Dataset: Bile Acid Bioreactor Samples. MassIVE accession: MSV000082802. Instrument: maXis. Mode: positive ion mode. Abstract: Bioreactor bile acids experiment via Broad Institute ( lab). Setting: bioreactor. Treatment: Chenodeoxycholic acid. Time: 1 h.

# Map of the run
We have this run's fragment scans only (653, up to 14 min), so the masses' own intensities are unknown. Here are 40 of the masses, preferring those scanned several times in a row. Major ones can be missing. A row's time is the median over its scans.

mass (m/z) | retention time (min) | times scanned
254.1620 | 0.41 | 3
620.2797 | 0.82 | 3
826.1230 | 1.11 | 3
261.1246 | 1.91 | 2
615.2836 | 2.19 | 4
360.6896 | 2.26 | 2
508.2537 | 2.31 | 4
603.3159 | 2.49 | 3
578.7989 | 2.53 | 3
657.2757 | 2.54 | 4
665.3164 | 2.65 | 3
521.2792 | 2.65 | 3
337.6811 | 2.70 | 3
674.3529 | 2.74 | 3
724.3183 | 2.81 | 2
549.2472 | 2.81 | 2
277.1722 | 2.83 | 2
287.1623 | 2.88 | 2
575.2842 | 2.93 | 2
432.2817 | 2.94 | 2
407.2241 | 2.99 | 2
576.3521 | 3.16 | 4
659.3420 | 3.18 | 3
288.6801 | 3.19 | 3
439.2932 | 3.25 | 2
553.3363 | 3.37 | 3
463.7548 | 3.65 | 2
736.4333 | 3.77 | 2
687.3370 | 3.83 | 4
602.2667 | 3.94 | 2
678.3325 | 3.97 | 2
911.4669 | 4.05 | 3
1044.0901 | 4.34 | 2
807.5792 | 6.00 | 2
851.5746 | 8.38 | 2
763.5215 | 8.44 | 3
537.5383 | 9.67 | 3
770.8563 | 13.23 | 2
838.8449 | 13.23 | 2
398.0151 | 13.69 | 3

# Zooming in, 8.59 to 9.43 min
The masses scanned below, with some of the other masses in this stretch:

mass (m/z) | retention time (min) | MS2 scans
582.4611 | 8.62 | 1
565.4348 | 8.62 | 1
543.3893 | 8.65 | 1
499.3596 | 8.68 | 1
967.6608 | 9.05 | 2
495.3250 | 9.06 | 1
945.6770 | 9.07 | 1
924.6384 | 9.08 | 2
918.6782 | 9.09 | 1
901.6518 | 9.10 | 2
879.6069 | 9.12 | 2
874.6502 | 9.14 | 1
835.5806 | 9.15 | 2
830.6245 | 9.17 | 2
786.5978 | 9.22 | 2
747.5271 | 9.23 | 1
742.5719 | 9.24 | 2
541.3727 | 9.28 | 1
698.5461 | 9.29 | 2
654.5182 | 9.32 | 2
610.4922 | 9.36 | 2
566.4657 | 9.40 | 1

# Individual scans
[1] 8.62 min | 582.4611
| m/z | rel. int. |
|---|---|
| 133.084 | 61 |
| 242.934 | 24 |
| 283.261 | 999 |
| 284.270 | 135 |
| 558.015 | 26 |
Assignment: Likely CCCCCCCCCCCCCCCC(=O)OCCOCCOCCOCCOCCOCCOCCO or a close isomer (C30H60O9, [M+NH4]+).
Peaks: 283.261 C18H35O2+; 133.084 C6H13O3+

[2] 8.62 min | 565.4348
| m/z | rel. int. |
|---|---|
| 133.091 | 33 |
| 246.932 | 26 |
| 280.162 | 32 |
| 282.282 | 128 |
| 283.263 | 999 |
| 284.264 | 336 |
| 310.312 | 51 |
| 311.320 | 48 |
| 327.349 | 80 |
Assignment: Elutes with scan 1, and together they fit one molecule, C30H60O9, as [M+NH4]+ there and [M+H]+ here. Likely CCCCCCCCCCCCCCCC(=O)OCCOCCOCCOCCOCCOCCOCCO or a close isomer (C30H60O9, [M+H]+). Likely class: Fatty Acyls.
Peaks: 283.263 C18H35O2+

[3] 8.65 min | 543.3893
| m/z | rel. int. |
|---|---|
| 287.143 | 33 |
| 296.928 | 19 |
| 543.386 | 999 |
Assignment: The ion is C28H56NaO8+. Another ion of the same compound would help confirm this.

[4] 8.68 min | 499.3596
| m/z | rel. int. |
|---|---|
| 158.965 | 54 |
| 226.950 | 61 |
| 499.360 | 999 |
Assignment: The ion is C26H52NaO7+. Another ion of the same compound would help confirm this.

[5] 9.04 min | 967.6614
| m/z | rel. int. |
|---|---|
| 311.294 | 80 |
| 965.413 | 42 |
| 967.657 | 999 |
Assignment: Likely formula C48H96O17 ([M+Na]+, ion C48H96NaO17+). Another ion of the same compound would help confirm this.
Peaks: 967.657 C48H96NaO17+ precursor; 311.294 C20H39O2+

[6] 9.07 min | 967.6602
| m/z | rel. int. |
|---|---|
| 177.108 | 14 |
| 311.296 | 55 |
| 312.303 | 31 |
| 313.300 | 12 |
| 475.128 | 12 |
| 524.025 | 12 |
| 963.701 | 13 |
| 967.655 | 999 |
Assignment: Likely formula C48H96O17 ([M+Na]+, ion C48H96NaO17+). Another ion of the same compound would help confirm this.
Peaks: 967.655 C48H96NaO17+ precursor; 311.296 C20H39O2+

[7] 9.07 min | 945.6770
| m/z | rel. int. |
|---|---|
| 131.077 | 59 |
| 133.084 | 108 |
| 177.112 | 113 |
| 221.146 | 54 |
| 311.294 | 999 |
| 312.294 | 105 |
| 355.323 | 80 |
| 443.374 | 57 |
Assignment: Elutes with scan 5, and together they fit one molecule, C48H96O17, as [M+Na]+ there and [M+H]+ here. So this ion is probably C48H97O17+.
Peaks: 443.374 C26H51O5+; 355.323 C22H43O3+; 311.294 C20H39O2+; 177.112 C8H17O4+

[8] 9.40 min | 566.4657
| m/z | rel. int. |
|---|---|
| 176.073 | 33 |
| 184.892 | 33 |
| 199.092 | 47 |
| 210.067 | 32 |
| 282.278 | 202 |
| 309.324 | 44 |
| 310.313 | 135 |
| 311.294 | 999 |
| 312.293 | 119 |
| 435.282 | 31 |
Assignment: The ion is C30H64NO8+.
Peaks: 311.294 C20H39O2+; 310.313 C20H40NO+; 282.278 C18H36NO+

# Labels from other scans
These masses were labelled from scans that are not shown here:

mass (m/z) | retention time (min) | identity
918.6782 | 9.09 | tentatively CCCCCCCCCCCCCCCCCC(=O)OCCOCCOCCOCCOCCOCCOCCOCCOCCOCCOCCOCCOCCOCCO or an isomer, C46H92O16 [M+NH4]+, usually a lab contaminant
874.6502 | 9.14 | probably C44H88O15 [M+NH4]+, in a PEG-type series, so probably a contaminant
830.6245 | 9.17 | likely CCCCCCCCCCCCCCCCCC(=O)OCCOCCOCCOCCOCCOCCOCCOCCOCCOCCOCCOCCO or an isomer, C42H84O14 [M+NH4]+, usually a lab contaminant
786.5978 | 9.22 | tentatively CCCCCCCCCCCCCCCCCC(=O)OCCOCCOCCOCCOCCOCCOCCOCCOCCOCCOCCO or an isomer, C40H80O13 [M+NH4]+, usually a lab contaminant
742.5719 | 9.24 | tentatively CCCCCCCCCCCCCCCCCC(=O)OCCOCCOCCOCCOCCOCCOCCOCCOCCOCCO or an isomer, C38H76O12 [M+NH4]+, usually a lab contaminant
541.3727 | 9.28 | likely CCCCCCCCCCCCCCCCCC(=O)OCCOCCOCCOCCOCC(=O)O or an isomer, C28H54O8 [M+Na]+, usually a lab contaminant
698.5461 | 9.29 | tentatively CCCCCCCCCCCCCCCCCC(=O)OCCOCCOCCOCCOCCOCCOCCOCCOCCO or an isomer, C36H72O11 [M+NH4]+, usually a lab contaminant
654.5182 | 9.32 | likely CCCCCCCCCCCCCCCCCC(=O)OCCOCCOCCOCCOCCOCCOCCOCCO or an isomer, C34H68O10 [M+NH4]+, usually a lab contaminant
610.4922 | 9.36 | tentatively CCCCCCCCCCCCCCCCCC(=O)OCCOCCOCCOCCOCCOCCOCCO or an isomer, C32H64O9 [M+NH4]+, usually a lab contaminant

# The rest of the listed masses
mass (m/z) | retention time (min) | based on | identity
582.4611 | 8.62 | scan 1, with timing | probably [M+NH4]+ of the molecule that gives 565.4348 (likely CCCCCCCCCCCCCCCC(=O)OCCOCCOCCOCCOCCOCCOCCO or an isomer), usually a lab contaminant
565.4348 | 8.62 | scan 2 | likely CCCCCCCCCCCCCCCC(=O)OCCOCCOCCOCCOCCOCCOCCO or an isomer, C30H60O9 [M+H]+, usually a lab contaminant
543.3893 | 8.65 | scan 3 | probably C28H56NaO8+
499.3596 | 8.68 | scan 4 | probably C26H52NaO7+
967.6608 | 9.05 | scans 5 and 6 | probably C48H96O17 [M+Na]+
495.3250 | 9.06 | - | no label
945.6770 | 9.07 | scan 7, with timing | probably [M+H]+ of the molecule that gives 967.6608 (C48H96O17)
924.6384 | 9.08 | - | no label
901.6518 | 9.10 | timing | probably [M+H]+ of the molecule that gives 918.6782 (C46H92O16), usually a lab contaminant
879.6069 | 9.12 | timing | probably [M+Na]+ of the molecule that gives 874.6502 (C44H88O15), in a PEG-type series, so probably a contaminant
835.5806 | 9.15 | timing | probably [M+Na]+ of the molecule that gives 830.6245 (C42H84O14), usually a lab contaminant
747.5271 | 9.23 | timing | probably [M+Na]+ of the molecule that gives 742.5719 (C38H76O12), usually a lab contaminant
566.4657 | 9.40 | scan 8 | C30H64NO8+, in a PEG-type series, so probably a contaminant

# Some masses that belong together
- At 8.62 min, 2 masses probably come from one molecule, likely CCCCCCCCCCCCCCCC(=O)OCCOCCOCCOCCOCCOCCOCCO or an isomer (C30H60O9), usually a lab contaminant: 565.4348 [M+H]+ and 582.4611 [M+NH4]+.
- At 9.05 min, 2 masses probably come from one molecule, C48H96O17: 967.6608 [M+Na]+ and 945.6770 [M+H]+.
- At 9.09 min, 2 masses probably come from one molecule, tentatively CCCCCCCCCCCCCCCCCC(=O)OCCOCCOCCOCCOCCOCCOCCOCCOCCOCCOCCOCCOCCOCCO or an isomer (C46H92O16), usually a lab contaminant: 918.6782 [M+NH4]+ and 901.6518 [M+H]+.
- At 9.14 min, 2 masses probably come from one molecule, C44H88O15, in a PEG-type series, so probably a contaminant: 874.6502 [M+NH4]+ and 879.6069 [M+Na]+.
- At 9.17 min, 2 masses probably come from one molecule, likely CCCCCCCCCCCCCCCCCC(=O)OCCOCCOCCOCCOCCOCCOCCOCCOCCOCCOCCOCCO or an isomer (C42H84O14), usually a lab contaminant: 830.6245 [M+NH4]+ and 835.5806 [M+Na]+.
- At 9.24 min, 2 masses probably come from one molecule, tentatively CCCCCCCCCCCCCCCCCC(=O)OCCOCCOCCOCCOCCOCCOCCOCCOCCOCCO or an isomer (C38H76O12), usually a lab contaminant: 742.5719 [M+NH4]+ and 747.5271 [M+Na]+.